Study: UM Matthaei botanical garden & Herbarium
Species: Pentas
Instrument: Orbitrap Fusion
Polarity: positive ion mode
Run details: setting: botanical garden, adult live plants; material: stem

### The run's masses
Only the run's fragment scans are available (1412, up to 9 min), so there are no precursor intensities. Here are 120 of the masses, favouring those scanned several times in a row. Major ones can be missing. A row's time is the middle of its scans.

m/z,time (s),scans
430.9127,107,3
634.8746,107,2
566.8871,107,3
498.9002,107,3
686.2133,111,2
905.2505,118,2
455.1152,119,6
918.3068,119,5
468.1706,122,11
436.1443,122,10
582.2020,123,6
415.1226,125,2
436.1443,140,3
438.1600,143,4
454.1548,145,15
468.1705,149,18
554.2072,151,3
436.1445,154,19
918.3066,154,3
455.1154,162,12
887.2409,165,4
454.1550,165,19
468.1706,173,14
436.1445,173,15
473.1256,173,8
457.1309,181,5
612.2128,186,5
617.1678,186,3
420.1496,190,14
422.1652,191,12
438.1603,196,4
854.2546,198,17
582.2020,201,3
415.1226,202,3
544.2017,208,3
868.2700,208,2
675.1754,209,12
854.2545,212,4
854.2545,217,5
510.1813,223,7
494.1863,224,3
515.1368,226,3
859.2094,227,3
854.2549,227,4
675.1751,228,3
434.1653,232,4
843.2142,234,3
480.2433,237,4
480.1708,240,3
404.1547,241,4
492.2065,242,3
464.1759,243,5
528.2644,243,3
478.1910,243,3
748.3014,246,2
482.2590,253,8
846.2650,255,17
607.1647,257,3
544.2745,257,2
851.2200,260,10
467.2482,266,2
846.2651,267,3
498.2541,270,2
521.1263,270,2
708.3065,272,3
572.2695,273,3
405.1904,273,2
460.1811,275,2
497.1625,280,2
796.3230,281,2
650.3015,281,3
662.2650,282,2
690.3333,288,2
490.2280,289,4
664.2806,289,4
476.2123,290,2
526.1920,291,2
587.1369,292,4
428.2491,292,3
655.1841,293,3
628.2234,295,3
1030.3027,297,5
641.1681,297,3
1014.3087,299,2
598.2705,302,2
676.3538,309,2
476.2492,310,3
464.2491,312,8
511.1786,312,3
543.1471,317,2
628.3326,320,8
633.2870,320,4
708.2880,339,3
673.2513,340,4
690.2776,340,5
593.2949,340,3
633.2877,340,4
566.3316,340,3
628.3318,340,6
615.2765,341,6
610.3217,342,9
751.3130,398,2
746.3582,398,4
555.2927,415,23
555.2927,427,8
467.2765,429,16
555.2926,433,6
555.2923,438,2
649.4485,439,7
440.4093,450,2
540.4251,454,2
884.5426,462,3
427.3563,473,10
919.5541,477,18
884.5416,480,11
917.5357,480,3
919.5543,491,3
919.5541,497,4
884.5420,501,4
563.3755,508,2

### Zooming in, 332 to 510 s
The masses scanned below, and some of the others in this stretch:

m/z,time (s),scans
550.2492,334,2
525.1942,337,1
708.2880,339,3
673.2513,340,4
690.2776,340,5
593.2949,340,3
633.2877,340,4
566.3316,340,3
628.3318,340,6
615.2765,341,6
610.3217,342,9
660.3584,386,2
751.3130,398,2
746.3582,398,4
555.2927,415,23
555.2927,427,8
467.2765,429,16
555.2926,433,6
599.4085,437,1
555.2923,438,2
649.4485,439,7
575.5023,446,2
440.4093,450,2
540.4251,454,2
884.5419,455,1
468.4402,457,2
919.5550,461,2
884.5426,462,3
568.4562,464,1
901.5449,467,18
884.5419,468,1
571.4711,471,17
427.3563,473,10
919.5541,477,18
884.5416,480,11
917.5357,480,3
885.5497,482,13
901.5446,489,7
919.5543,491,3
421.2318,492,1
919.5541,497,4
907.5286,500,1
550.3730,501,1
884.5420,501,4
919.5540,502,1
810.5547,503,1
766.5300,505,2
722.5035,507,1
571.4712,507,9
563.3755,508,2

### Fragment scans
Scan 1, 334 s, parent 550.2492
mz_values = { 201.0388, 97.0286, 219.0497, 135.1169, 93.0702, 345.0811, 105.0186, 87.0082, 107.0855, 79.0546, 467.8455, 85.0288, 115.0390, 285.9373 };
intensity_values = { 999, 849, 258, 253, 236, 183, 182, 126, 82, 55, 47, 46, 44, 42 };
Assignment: Ion C24H40NO13+, likely [M+NH4]+ of C24H36O13; structure open. Class: Prenol lipids.
Peak formulas, by exact mass: 79.0546 C6H7+; 85.0288 C4H5O2+; 87.0082 C3H3O3+; 93.0702 C7H9+; 97.0286 C5H5O2+; 105.0186 C3H5O4+; 107.0855 C8H11+; 115.0390 C5H7O3+; 135.1169 C10H15+; 201.0388 C8H9O6+; 219.0497 C8H11O7+; 345.0811 C14H17O10+

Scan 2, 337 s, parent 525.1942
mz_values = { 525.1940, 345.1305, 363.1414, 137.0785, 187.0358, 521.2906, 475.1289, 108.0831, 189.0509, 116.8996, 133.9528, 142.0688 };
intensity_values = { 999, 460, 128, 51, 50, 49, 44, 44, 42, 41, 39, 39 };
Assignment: Ion C23H34NaO12+, likely [M+Na]+ of C23H34O12; structure open. A better scan would help confirm this.
Peak formulas, by exact mass: 187.0358 C9H8NaO3+; 189.0509 C9H10NaO3+; 345.1305 C17H22NaO6+; 363.1414 C17H24NaO7+; 525.1940 precursor

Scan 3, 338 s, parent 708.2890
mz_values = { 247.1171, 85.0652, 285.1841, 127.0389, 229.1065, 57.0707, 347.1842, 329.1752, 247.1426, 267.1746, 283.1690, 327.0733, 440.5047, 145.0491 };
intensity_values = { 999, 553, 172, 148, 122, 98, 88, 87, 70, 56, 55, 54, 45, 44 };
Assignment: [M+NH4]+ of C31H46O15S; a weak lead is C=C1C2CCC3C4(C)CC(OC5OC(CO)C(O)C(OS(=O)(=O)O)C5OC(=O)CC(C)C)CC(C(=O)O)(C(=O)O)C4CCC3(C2)C1O or something close to it. Class: Prenol lipids.
Peak formulas, by exact mass: 57.0707 C4H9+; 85.0652 C5H9O+; 127.0389 C6H7O3+; 145.0491 C6H9O4+; 229.1065 C11H17O5+; 247.1171 C11H19O6+; 267.1746 C19H23O+; 283.1690 C19H23O2+; 285.1841 C19H25O2+; 327.0733 C11H19O9S+; 329.1752 C20H25O4+; 347.1842 C20H27O5+
Structure candidates for C31H46O15S [M+NH4]+, most likely first: C=C1C2CCC3C4(C)CC(OC5OC(CO)C(O)C(OS(=O)(=O)O)C5OC(=O)CC(C)C)CC(C(=O)O)(C(=O)O)C4CCC3(C2)C1O (0.12); other (0.88)

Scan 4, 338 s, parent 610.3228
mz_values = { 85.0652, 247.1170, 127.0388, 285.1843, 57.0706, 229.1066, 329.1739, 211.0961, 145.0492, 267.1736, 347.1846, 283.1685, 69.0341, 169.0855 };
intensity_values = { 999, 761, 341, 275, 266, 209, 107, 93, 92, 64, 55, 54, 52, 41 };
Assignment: Ion C31H48NO11+, likely [M+NH4]+ of C31H44O11; structure open. Class: Prenol lipids.
Peak formulas, by exact mass: 57.0706 C4H9+; 69.0341 C4H5O+; 85.0652 C5H9O+; 127.0388 C6H7O3+; 145.0492 C6H9O4+; 169.0855 C9H13O3+; 211.0961 C11H15O4+; 229.1066 C11H17O5+; 247.1170 C11H19O6+; 267.1736 C19H23O+; 283.1685 C19H23O2+; 285.1843 C19H25O2+; 329.1739 C20H25O4+; 347.1846 C20H27O5+

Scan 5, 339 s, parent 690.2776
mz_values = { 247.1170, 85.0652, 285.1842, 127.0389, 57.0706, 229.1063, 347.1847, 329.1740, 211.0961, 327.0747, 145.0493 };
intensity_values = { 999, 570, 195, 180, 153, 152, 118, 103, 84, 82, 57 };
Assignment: Ion C31H48NO14S+, likely [M+NH4]+ of C31H44O14S; structure open. Class: Prenol lipids.
Peak formulas, by exact mass: 57.0706 C4H9+; 85.0652 C5H9O+; 127.0389 C6H7O3+; 145.0493 C6H9O4+; 211.0961 C11H15O4+; 229.1063 C11H17O5+; 247.1170 C11H19O6+; 285.1842 C19H25O2+; 327.0747 C11H19O9S+; 329.1740 C20H25O4+; 347.1847 C20H27O5+

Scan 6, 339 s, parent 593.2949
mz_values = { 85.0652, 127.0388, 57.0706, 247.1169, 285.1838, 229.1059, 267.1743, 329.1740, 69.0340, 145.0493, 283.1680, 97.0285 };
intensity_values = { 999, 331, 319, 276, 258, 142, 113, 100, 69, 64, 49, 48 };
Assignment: Elutes with scan 4, and together they fit one molecule, C31H44O11, as [M+NH4]+ there and [M+H]+ here. The ion is then C31H45O11+.
Peak formulas, by exact mass: 57.0706 C4H9+; 69.0340 C4H5O+; 85.0652 C5H9O+; 97.0285 C5H5O2+; 127.0388 C6H7O3+; 145.0493 C6H9O4+; 229.1059 C11H17O5+; 247.1169 C11H19O6+; 267.1743 C19H23O+; 283.1680 C19H23O2+; 285.1838 C19H25O2+; 329.1740 C20H25O4+

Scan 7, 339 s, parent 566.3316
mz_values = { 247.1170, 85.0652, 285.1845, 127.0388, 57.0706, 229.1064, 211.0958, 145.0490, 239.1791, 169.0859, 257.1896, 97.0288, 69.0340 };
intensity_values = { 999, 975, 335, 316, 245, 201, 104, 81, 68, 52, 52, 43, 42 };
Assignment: Ion C30H48NO9+, likely [M+NH4]+ of C30H44O9; structure open. Class: Prenol lipids.
Peak formulas, by exact mass: 57.0706 C4H9+; 69.0340 C4H5O+; 85.0652 C5H9O+; 97.0288 C5H5O2+; 127.0388 C6H7O3+; 145.0490 C6H9O4+; 169.0859 C9H13O3+; 211.0958 C11H15O4+; 229.1064 C11H17O5+; 239.1791 C18H23+; 247.1170 C11H19O6+; 257.1896 C18H25O+; 285.1845 C19H25O2+

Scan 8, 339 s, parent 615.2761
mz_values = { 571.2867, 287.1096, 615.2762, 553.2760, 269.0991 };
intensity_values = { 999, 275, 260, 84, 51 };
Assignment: Comes out with scan 4, and the two masses fit one molecule, C31H44O11, as [M+NH4]+ there and [M+Na]+ here. That would make the ion C31H44NaO11+.
Peak formulas, by exact mass: 269.0991 C11H18NaO6+; 287.1096 C11H20NaO7+; 553.2760 C30H42NaO8+; 571.2867 C30H44NaO9+; 615.2762 precursor

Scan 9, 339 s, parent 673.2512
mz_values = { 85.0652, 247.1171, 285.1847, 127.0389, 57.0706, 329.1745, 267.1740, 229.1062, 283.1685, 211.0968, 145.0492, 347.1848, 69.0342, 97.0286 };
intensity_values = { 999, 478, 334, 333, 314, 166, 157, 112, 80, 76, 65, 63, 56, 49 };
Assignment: Comes out with scan 3, and together they fit one molecule, C31H46O15S, as [M+NH4]+ there and [M+H-H2O]+ here. The ion is then C31H45O14S+.
Peak formulas, by exact mass: 57.0706 C4H9+; 69.0342 C4H5O+; 85.0652 C5H9O+; 97.0286 C5H5O2+; 127.0389 C6H7O3+; 145.0492 C6H9O4+; 211.0968 C11H15O4+; 229.1062 C11H17O5+; 247.1171 C11H19O6+; 267.1740 C19H23O+; 283.1685 C19H23O2+; 285.1847 C19H25O2+; 329.1745 C20H25O4+; 347.1848 C20H27O5+

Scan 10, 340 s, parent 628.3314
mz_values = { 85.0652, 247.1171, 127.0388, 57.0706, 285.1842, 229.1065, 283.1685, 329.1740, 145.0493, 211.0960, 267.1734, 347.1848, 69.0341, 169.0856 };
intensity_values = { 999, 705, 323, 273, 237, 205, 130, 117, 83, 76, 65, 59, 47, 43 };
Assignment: [M+NH4]+ of C31H46O12; a weak lead is 3',4'-Didesulfo-4-carboxyatractyloside, C=C1C2CCC3C4(C)CC(OC5OC(CO)C(O)C(O)C5OC(=O)CC(C)C)CC(C(=O)O)(C(=O)O)C4CCC3(C2)C1O or something close to it. Class: Prenol lipids.
Peak formulas, by exact mass: 57.0706 C4H9+; 69.0341 C4H5O+; 85.0652 C5H9O+; 127.0388 C6H7O3+; 145.0493 C6H9O4+; 169.0856 C9H13O3+; 211.0960 C11H15O4+; 229.1065 C11H17O5+; 247.1171 C11H19O6+; 267.1734 C19H23O+; 283.1685 C19H23O2+; 285.1842 C19H25O2+; 329.1740 C20H25O4+; 347.1848 C20H27O5+

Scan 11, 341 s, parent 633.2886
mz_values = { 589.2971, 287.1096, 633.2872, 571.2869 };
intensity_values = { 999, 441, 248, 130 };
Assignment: Elutes with scan 10, and the two masses fit one molecule, C31H46O12, as [M+NH4]+ there and [M+Na]+ here. [M+Na]+ of C31H46O12; a weak lead is 3',4'-Didesulfo-4-carboxyatractyloside, C=C1C2CCC3C4(C)CC(OC5OC(CO)C(O)C(O)C5OC(=O)CC(C)C)CC(C(=O)O)(C(=O)O)C4CCC3(C2)C1O or something close to it.
Peak formulas, by exact mass: 287.1096 C11H20NaO7+; 571.2869 C30H44NaO9+; 589.2971 C30H46NaO10+; 633.2872 precursor
Structure candidates for C31H46O12 [M+Na]+, most likely first: 3',4'-Didesulfo-4-carboxyatractyloside, C=C1C2CCC3C4(C)CC(OC5OC(CO)C(O)C(O)C5OC(=O)CC(C)C)CC(C(=O)O)(C(=O)O)C4CCC3(C2)C1O (0.39); other (0.61)

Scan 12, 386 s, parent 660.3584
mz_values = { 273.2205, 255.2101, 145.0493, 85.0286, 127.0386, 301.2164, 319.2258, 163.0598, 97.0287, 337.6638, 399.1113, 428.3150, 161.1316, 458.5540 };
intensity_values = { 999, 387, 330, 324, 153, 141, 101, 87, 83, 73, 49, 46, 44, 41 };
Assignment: Likely Steviolbioside, C=C1CC23CCC4C(C)(C(=O)O)CCCC4(C)C2CCC1(OC1OC(CO)C(O)C(O)C1OC1OC(CO)C(O)C(O)C1O)C3 or a close isomer (C32H50O13, [M+NH4]+). Class: Prenol lipids.
Peak formulas, by exact mass: 85.0286 C4H5O2+; 97.0287 C5H5O2+; 127.0386 C6H7O3+; 145.0493 C6H9O4+; 161.1316 C12H17+; 163.0598 C6H11O5+; 255.2101 C19H27+; 273.2205 C19H29O+; 301.2164 C20H29O2+; 319.2258 C20H31O3+; 399.1113 C14H23O13+; 428.3150 C27H42NO3+
Structure candidates for C32H50O13 [M+NH4]+, most likely first: Steviolbioside, C=C1CC23CCC4C(C)(C(=O)O)CCCC4(C)C2CCC1(OC1OC(CO)C(O)C(O)C1OC1OC(CO)C(O)C(O)C1O)C3 (0.30); C=C1CC2C3CC4C(CCCC4(C)C(=O)O)C2C(C)CC1(OC1OC(CO)C(O)C(O)C1OC1OC(CO)C(O)C(O)C1O)C3 (0.05); other (0.65)

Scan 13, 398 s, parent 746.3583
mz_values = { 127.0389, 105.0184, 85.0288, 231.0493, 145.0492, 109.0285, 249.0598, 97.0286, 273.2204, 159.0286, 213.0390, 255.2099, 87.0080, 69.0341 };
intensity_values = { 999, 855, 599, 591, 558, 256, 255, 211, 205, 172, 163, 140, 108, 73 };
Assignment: [M+NH4]+ of C35H52O16; a weak lead is C=C1CC23CCC4C(C)(C(=O)OC5OC(COC(=O)CC(=O)O)C(O)C(O)C5O)CCCC4(C)C2CCC1(OC1OC(CO)C(O)C(O)C1O)C3 or something close to it. Class: Prenol lipids.
Peak formulas, by exact mass: 69.0341 C4H5O+; 85.0288 C4H5O2+; 87.0080 C3H3O3+; 97.0286 C5H5O2+; 105.0184 C3H5O4+; 109.0285 C6H5O2+; 127.0389 C6H7O3+; 145.0492 C6H9O4+; 159.0286 C6H7O5+; 213.0390 C9H9O6+; 231.0493 C9H11O7+; 249.0598 C9H13O8+; 255.2099 C19H27+; 273.2204 C19H29O+
Structure candidates for C35H52O16 [M+NH4]+, most likely first: C=C1CC23CCC4C(C)(C(=O)OC5OC(COC(=O)CC(=O)O)C(O)C(O)C5O)CCCC4(C)C2CCC1(OC1OC(CO)C(O)C(O)C1O)C3 (0.42); other (0.58)

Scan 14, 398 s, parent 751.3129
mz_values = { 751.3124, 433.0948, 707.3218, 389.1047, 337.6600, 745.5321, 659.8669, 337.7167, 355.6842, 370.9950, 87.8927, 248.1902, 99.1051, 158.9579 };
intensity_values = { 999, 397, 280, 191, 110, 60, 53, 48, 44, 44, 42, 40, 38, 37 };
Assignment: Appears at about the same time as scan 13, and the two masses fit one molecule, C35H52O16, as [M+NH4]+ there and [M+Na]+ here. That would make the ion C35H52NaO16+.
Peak formulas, by exact mass: 389.1047 C14H22NaO11+; 433.0948 C15H22NaO13+; 707.3218 C34H52NaO14+; 751.3124 precursor

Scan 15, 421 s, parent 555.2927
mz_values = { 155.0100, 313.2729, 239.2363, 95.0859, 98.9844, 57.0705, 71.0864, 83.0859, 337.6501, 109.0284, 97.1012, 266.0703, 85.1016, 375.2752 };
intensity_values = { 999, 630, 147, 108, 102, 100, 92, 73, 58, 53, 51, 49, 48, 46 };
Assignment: Probably LPI 16:0, C25H49O12P, as [M+H-H2O]+.
Peak formulas, by exact mass: 57.0705 C4H9+; 71.0864 C5H11+; 83.0859 C6H11+; 85.1016 C6H13+; 95.0859 C7H11+; 97.1012 C7H13+; 98.9844 H4O4P+; 109.0284 C6H5O2+; 155.0100 C3H8O5P+; 239.2363 C16H31O+; 313.2729 C19H37O3+

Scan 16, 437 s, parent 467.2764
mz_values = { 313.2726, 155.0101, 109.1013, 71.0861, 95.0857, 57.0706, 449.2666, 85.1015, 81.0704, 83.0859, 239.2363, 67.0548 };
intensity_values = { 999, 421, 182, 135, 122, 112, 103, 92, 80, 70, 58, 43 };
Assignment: Ion formula probably C22H44O8P+.
Peak formulas, by exact mass: 57.0706 C4H9+; 67.0548 C5H7+; 71.0861 C5H11+; 81.0704 C6H9+; 83.0859 C6H11+; 85.1015 C6H13+; 95.0857 C7H11+; 109.1013 C8H13+; 155.0101 C3H8O5P+; 239.2363 C16H31O+; 313.2726 C19H37O3+; 449.2666 C22H42O7P+

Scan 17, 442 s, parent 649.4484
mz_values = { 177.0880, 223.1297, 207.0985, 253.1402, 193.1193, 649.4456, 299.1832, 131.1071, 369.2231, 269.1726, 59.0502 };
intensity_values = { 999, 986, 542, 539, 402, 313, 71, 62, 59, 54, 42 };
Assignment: Candidate ion formulas, none certain: C32H66NaO11+ 0.48.

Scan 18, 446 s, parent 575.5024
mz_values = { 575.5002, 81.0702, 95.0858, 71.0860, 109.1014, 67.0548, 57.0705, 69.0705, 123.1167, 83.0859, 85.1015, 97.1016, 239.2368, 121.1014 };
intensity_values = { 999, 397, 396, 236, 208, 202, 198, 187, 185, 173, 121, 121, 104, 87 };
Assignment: Ion C37H67O4+, likely [M+H-H2O]+ of C37H68O5; structure open.
Peak formulas, by exact mass: 57.0705 C4H9+; 67.0548 C5H7+; 69.0705 C5H9+; 71.0860 C5H11+; 81.0702 C6H9+; 83.0859 C6H11+; 85.1015 C6H13+; 95.0858 C7H11+; 97.1016 C7H13+; 109.1014 C8H13+; 121.1014 C9H13+; 123.1167 C9H15+; 239.2368 C16H31O+; 575.5002 precursor

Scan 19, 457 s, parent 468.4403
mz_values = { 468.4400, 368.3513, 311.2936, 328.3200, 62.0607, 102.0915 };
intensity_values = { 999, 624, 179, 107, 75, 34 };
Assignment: Likely CCCCCCCCCCCCCCCCCC(=O)OCCN1C(C)(C)CC(O)CC1(C)C or a close isomer (C29H57NO3, [M+H]+). Class: Fatty Acyls.
Peak formulas, by exact mass: 62.0607 C2H8NO+; 102.0915 C5H12NO+; 311.2936 C20H39O2+; 328.3200 C20H42NO2+; 368.3513 C23H46NO2+; 468.4400 precursor

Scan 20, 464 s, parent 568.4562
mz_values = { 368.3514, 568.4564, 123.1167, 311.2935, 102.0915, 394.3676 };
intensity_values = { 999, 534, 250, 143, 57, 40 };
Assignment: The ion is C33H62NO6+. Class: Fatty Acyls.
Peak formulas, by exact mass: 102.0915 C5H12NO+; 123.1167 C9H15+; 311.2935 C20H39O2+; 368.3514 C23H46NO2+; 394.3676 C25H48NO2+; 568.4564 precursor

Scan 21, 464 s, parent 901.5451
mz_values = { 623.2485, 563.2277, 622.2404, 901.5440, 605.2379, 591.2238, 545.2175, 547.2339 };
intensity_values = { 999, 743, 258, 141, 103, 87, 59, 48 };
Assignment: [M+H]+ of C55H72N4O7; a weak lead is C=CC1=C(C)C2=NC1=CC1=NC(=C(CC)C1=CO)C=c1[nH]c3c(c1C)C(=O)C(O)(C(=O)OC)C=3C1=NC(=C2)C(C)C1CCC(=O)OCC=C(C)CCCC(C)CCCC(C)CCCC(C)C or something close to it.
Peak formulas, by exact mass: 545.2175 C33H29N4O4+; 547.2339 C33H31N4O4+; 563.2277 C33H31N4O5+; 591.2238 C34H31N4O6+; 605.2379 C35H33N4O6+; 622.2404 C35H34N4O7+•; 623.2485 C35H35N4O7+; 901.5440 precursor

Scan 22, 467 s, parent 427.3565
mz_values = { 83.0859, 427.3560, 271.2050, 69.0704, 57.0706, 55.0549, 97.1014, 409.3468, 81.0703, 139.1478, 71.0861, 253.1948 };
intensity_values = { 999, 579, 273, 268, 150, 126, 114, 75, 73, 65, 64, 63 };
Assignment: The ion is C29H47O2+. Class: Steroids and steroid derivatives.
Peak formulas, by exact mass: 55.0549 C4H7+; 57.0706 C4H9+; 69.0704 C5H9+; 71.0861 C5H11+; 81.0703 C6H9+; 83.0859 C6H11+; 97.1014 C7H13+; 139.1478 C10H19+; 253.1948 C19H25+; 271.2050 C19H27O+; 409.3468 C29H45O+; 427.3560 precursor

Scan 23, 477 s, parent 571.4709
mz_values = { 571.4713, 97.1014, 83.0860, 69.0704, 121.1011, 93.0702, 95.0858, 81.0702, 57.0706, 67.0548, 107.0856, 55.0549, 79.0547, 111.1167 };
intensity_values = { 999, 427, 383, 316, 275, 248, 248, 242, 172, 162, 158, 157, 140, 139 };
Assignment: Ion formula probably C37H63O4+.
Peak formulas, by exact mass: 55.0549 C4H7+; 57.0706 C4H9+; 67.0548 C5H7+; 69.0704 C5H9+; 79.0547 C6H7+; 81.0702 C6H9+; 83.0860 C6H11+; 93.0702 C7H9+; 95.0858 C7H11+; 97.1014 C7H13+; 107.0856 C8H11+; 111.1167 C8H15+; 121.1011 C9H13+; 571.4713 precursor

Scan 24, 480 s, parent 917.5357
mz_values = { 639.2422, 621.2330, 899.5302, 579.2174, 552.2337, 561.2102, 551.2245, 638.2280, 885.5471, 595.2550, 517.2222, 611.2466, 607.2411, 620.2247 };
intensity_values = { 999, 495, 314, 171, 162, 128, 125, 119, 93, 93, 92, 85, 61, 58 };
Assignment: Ion formula probably C54H77O12+. This ion alone may not settle the call.
Peak formulas, by exact mass: 517.2222 C31H33O7+; 551.2245 C31H35O9+; 552.2337 C31H36O9+•; 561.2102 C32H33O9+; 595.2550 C33H39O10+; 611.2466 C33H39O11+; 621.2330 C34H37O11+; 639.2422 C34H39O12+; 899.5302 C54H75O11+

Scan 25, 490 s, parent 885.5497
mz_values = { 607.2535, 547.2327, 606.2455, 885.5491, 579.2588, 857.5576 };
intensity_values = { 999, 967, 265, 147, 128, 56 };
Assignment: [M+H]+ of C55H72N4O6; a weak lead is Pheophytin-b, C=Cc1c(C)c2cc3nc(c4c5[nH]c(cc6nc(cc1[nH]2)C(C=O)=C6CC)c(C)c5C(=O)C4C(=O)OC)C(CCC(=O)OCC=C(C)CCCC(C)CCCC(C)CCCC(C)C)C3C or something close to it. Class: Tetrapyrroles and derivatives.
Peak formulas, by exact mass: 547.2327 C33H31N4O4+; 579.2588 C34H35N4O5+; 606.2455 C35H34N4O6+•; 607.2535 C35H35N4O6+; 857.5576 C54H73N4O5+; 885.5491 precursor

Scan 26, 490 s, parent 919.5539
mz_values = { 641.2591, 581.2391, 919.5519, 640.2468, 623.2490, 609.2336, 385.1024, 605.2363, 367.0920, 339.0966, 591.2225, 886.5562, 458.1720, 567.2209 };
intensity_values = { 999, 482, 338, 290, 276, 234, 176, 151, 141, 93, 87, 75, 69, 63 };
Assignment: Ion C55H75N4O8+, likely [M+H]+ of C55H74N4O8; structure open. Class: Tetrapyrroles and derivatives. A better scan would help confirm this.
Peak formulas, by exact mass: 339.0966 C18H15N2O5+; 367.0920 C19H15N2O6+; 385.1024 C19H17N2O7+; 567.2209 C32H31N4O6+; 581.2391 C33H33N4O6+; 591.2225 C34H31N4O6+; 605.2363 C35H33N4O6+; 609.2336 C34H33N4O7+; 623.2490 C35H35N4O7+; 641.2591 C35H37N4O8+; 919.5519 precursor
Structure candidates for C55H74N4O8 [M+H]+, most likely first: CCC1=C(C=O)c2cc3[nH]c(cc4nc(c5c6[nH]c(cc1n2)c(C)c6C(=O)C5C(=O)OC)C(CCC(=O)OCC=C(C)CCCC(C)CCCC(C)CCCC(C)C)C4C)c(C)c3C(O)CO (in silico) (0.09); CCC1=C(C)C2=CC3=NC(=C(C)C3=C(C)O)C=C3NC(=C4C5=NC(=CC1=N2)C(C)=C5C(=O)OC4(O)C(=O)OC)C(CCC(=O)OCC=C(C)CCCC(C)CCCC(C)CCCC(C)C)C3C (0.04); other (0.87)

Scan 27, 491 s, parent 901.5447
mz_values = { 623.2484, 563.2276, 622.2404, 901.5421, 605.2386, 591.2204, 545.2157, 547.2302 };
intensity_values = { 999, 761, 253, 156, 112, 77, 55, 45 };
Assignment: [M+H]+ of C55H72N4O7; a weak lead is C=CC1=C(C)C2=NC1=CC1=NC(=C(CC)C1=CO)C=c1[nH]c3c(c1C)C(=O)C(O)(C(=O)OC)C=3C1=NC(=C2)C(C)C1CCC(=O)OCC=C(C)CCCC(C)CCCC(C)CCCC(C)C or something close to it.
Peak formulas, by exact mass: 545.2157 C33H29N4O4+; 563.2276 C33H31N4O5+; 591.2204 C34H31N4O6+; 605.2386 C35H33N4O6+; 622.2404 C35H34N4O7+•; 623.2484 C35H35N4O7+; 901.5421 precursor

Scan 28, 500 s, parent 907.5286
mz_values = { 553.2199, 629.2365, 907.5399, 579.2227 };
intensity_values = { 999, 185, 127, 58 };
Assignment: Ion formula probably C55H72N4NaO6+.
Peak formulas, by exact mass: 553.2199 C33H30N4NaO3+; 907.5399 precursor

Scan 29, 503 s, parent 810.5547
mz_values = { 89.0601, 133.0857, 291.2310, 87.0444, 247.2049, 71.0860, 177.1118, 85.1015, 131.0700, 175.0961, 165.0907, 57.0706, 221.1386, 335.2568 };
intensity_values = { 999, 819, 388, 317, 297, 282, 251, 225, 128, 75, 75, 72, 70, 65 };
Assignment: [M+NH4]+ of C41H76O14; a weak lead is CCCCCCCCCc1ccc(OCCOCCOCCOCCOCCOCCOCCOCCOCCOCCOCCOCCOCCO)cc1 or something close to it.
Peak formulas, by exact mass: 57.0706 C4H9+; 71.0860 C5H11+; 85.1015 C6H13+; 87.0444 C4H7O2+; 89.0601 C4H9O2+; 131.0700 C6H11O3+; 133.0857 C6H13O3+; 165.0907 C10H13O2+; 175.0961 C8H15O4+; 177.1118 C8H17O4+; 221.1386 C10H21O5+; 247.2049 C17H27O+; 291.2310 C19H31O2+; 335.2568 C21H35O3+
Structure candidates for C41H76O14 [M+NH4]+, most likely first: CCCCCCCCCc1ccc(OCCOCCOCCOCCOCCOCCOCCOCCOCCOCCOCCOCCOCCO)cc1 (0.23); CCCCCCC(C)(C)c1ccc(OCCOCCOCCOCCOCCOCCOCCOCCOCCOCCOCCOCCOCCO)cc1 (0.05); CCC(C)CCC(CC)c1ccc(OCCOCCOCCOCCOCCOCCOCCOCCOCCOCCOCCOCCOCCO)cc1 (0.05); CCCCCC(C)(CC)c1ccc(OCCOCCOCCOCCOCCOCCOCCOCCOCCOCCOCCOCCOCCO)cc1 (0.03); other (0.64)

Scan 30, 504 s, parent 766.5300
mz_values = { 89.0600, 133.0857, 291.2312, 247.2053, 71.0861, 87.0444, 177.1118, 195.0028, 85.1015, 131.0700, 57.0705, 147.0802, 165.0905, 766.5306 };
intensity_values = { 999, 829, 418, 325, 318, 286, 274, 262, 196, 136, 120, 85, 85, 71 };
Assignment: [M+NH4]+ of C39H72O13; a weak lead is CCCCCCCCCc1ccc(OCCOCCOCCOCCOCCOCCOCCOCCOCCOCCOCCOCCO)cc1 or something close to it.
Peak formulas, by exact mass: 57.0705 C4H9+; 71.0861 C5H11+; 85.1015 C6H13+; 87.0444 C4H7O2+; 89.0600 C4H9O2+; 131.0700 C6H11O3+; 133.0857 C6H13O3+; 147.0802 C10H11O+; 165.0905 C10H13O2+; 177.1118 C8H17O4+; 247.2053 C17H27O+; 291.2312 C19H31O2+; 766.5306 precursor
Structure candidates for C39H72O13 [M+NH4]+, most likely first: CCCCCCCCCc1ccc(OCCOCCOCCOCCOCCOCCOCCOCCOCCOCCOCCOCCO)cc1 (0.33); CCCCCCC(C)(C)c1ccc(OCCOCCOCCOCCOCCOCCOCCOCCOCCOCCOCCOCCO)cc1 (0.04); other (0.63)

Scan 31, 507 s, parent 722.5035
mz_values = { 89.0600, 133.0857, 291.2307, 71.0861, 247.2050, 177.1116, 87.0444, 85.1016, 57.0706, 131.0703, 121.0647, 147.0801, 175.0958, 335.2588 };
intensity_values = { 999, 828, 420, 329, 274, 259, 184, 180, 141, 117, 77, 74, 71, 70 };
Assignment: [M+NH4]+ of C37H68O12; a weak lead is CCCCCCCCCc1ccc(OCCOCCOCCOCCOCCOCCOCCOCCOCCOCCOCCO)cc1 or something close to it. Class: Phenol ethers.
Peak formulas, by exact mass: 57.0706 C4H9+; 71.0861 C5H11+; 85.1016 C6H13+; 87.0444 C4H7O2+; 89.0600 C4H9O2+; 121.0647 C8H9O+; 131.0703 C6H11O3+; 133.0857 C6H13O3+; 147.0801 C10H11O+; 175.0958 C8H15O4+; 177.1116 C8H17O4+; 247.2050 C17H27O+; 291.2307 C19H31O2+; 335.2588 C21H35O3+
Structure candidates for C37H68O12 [M+NH4]+, most likely first: CCCCCCCCCc1ccc(OCCOCCOCCOCCOCCOCCOCCOCCOCCOCCOCCO)cc1 (0.37); CCCCCCC(C)(C)c1ccc(OCCOCCOCCOCCOCCOCCOCCOCCOCCOCCOCCO)cc1 (0.11); CCC(C)CCC(CC)c1ccc(OCCOCCOCCOCCOCCOCCOCCOCCOCCOCCOCCO)cc1 (0.06); other (0.46)

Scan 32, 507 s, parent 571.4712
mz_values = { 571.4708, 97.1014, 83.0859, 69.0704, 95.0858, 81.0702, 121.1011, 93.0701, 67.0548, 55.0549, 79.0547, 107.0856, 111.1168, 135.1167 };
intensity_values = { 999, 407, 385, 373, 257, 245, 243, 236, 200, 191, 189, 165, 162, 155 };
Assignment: Ion formula probably C37H63O4+.
Peak formulas, by exact mass: 55.0549 C4H7+; 67.0548 C5H7+; 69.0704 C5H9+; 79.0547 C6H7+; 81.0702 C6H9+; 83.0859 C6H11+; 93.0701 C7H9+; 95.0858 C7H11+; 97.1014 C7H13+; 107.0856 C8H11+; 111.1168 C8H15+; 121.1011 C9H13+; 135.1167 C10H15+; 571.4708 precursor

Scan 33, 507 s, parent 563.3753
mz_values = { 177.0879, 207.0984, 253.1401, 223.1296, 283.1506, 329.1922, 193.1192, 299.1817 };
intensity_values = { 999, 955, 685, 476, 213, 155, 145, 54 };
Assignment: Candidate ion formulas, none certain: C27H56NaO10+ 0.62. Top candidate: [M+Na]+ of C27H56O10. Assuming C27H56NaO10+: assigned product ions: 329.1922 C15H30NaO6+, 299.1817 C14H28NaO5+.

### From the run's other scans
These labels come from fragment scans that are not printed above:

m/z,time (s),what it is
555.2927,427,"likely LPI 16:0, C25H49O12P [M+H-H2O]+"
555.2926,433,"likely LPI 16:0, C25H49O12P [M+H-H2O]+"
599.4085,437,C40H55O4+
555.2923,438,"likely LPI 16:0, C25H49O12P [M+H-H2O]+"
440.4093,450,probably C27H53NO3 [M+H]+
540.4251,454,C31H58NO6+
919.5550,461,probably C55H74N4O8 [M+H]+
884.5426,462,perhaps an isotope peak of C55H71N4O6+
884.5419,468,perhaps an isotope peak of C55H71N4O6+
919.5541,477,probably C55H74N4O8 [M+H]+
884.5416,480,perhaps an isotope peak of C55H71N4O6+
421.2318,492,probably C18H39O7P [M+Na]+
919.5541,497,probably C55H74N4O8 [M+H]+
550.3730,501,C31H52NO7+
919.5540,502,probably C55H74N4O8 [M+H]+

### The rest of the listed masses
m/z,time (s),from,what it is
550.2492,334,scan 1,probably C24H36O13 [M+NH4]+
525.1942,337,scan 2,probably C23H34O12 [M+Na]+
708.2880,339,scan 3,"tentatively C=C1C2CCC3C4(C)CC(OC5OC(CO)C(O)C(OS(=O)(=O)O)C5OC(=O)CC(C)C)CC(C(=O)O)(C(=O)O)C4CCC3(C2)C1O or an isomer, C31H46O15S [M+NH4]+"
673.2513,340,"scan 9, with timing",probably [M+H-H2O]+ of the molecule that gives 708.2880 (C31H46O15S)
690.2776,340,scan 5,probably C31H44O14S [M+NH4]+
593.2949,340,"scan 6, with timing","probably [M+H-H2O]+ of the molecule that gives 628.3318 (tentatively 3',4'-Didesulfo-4-carboxyatractyloside or an isomer)"
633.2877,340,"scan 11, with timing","probably [M+Na]+ of the molecule that gives 628.3318 (tentatively 3',4'-Didesulfo-4-carboxyatractyloside or an isomer)"
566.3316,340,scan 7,probably C30H44O9 [M+NH4]+
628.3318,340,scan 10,"tentatively 3',4'-Didesulfo-4-carboxyatractyloside or an isomer, C31H46O12 [M+NH4]+"
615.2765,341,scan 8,probably C31H44O11 [M+Na]+
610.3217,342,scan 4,probably C31H44O11 [M+NH4]+
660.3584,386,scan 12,"likely Steviolbioside or an isomer, C32H50O13 [M+NH4]+"
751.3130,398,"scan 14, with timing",probably [M+Na]+ of the molecule that gives 746.3582 (C35H52O16)
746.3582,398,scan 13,"tentatively C=C1CC23CCC4C(C)(C(=O)OC5OC(COC(=O)CC(=O)O)C(O)C(O)C5O)CCCC4(C)C2CCC1(OC1OC(CO)C(O)C(O)C1O)C3 or an isomer, C35H52O16 [M+NH4]+"
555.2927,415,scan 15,"likely LPI 16:0, C25H49O12P [M+H-H2O]+"
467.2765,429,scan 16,tentatively C22H44O8P+
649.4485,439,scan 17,not assigned
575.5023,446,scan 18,probably C37H68O5 [M+H-H2O]+
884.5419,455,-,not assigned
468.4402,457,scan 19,"likely CCCCCCCCCCCCCCCCCC(=O)OCCN1C(C)(C)CC(O)CC1(C)C or an isomer, C29H57NO3 [M+H]+, usually a lab contaminant"
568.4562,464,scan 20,C33H62NO6+
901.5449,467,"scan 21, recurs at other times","tentatively C=CC1=C(C)C2=NC1=CC1=NC(=C(CC)C1=CO)C=c1[nH]c3c(c1C)C(=O)C(O)(C(=O)OC)C=3C1=NC(=C2)C(C)C1CCC(=O)OCC=C(C)CCCC(C)CCCC(C)CCCC(C)C or an isomer, C55H72N4O7 [M+H]+ (perhaps background, or a peak's tail)"
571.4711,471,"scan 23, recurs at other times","tentatively C37H63O4+ (perhaps background, or a peak's tail)"
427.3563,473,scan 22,C29H47O2+
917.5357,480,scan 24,tentatively C54H77O12+
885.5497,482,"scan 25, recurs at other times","tentatively Pheophytin-b or an isomer, C55H72N4O6 [M+H]+ (perhaps background, or a peak's tail)"
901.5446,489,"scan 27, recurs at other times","tentatively C=CC1=C(C)C2=NC1=CC1=NC(=C(CC)C1=CO)C=c1[nH]c3c(c1C)C(=O)C(O)(C(=O)OC)C=3C1=NC(=C2)C(C)C1CCC(=O)OCC=C(C)CCCC(C)CCCC(C)CCCC(C)C or an isomer, C55H72N4O7 [M+H]+ (perhaps background, or a peak's tail)"
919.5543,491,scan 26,probably C55H74N4O8 [M+H]+
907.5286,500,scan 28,tentatively C55H72N4NaO6+
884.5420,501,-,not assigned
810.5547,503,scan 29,"tentatively CCCCCCCCCc1ccc(OCCOCCOCCOCCOCCOCCOCCOCCOCCOCCOCCOCCOCCO)cc1 or an isomer, C41H76O14 [M+NH4]+, usually a lab contaminant"
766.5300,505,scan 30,"tentatively CCCCCCCCCc1ccc(OCCOCCOCCOCCOCCOCCOCCOCCOCCOCCOCCOCCO)cc1 or an isomer, C39H72O13 [M+NH4]+, usually a lab contaminant"
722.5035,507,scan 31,"tentatively CCCCCCCCCc1ccc(OCCOCCOCCOCCOCCOCCOCCOCCOCCOCCOCCO)cc1 or an isomer, C37H68O12 [M+NH4]+, usually a lab contaminant"
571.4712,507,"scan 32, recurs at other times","tentatively C37H63O4+ (perhaps background, or a peak's tail)"
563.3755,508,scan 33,not assigned

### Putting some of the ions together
- At 339 s, 2 masses probably come from one molecule, tentatively C=C1C2CCC3C4(C)CC(OC5OC(CO)C(O)C(OS(=O)(=O)O)C5OC(=O)CC(C)C)CC(C(=O)O)(C(=O)O)C4CCC3(C2)C1O or an isomer (C31H46O15S): 708.2880 [M+NH4]+ and 673.2513 [M+H-H2O]+.
- At 340 s, 3 masses probably come from one molecule, tentatively 3',4'-Didesulfo-4-carboxyatractyloside or an isomer (C31H46O12): 628.3318 [M+NH4]+, 633.2877 [M+Na]+ and 593.2949 [M+H-H2O]+.
- At 398 s, 2 masses probably come from one molecule, tentatively C=C1CC23CCC4C(C)(C(=O)OC5OC(COC(=O)CC(=O)O)C(O)C(O)C5O)CCCC4(C)C2CCC1(OC1OC(CO)C(O)C(O)C1O)C3 or an isomer (C35H52O16): 746.3582 [M+NH4]+ and 751.3130 [M+Na]+.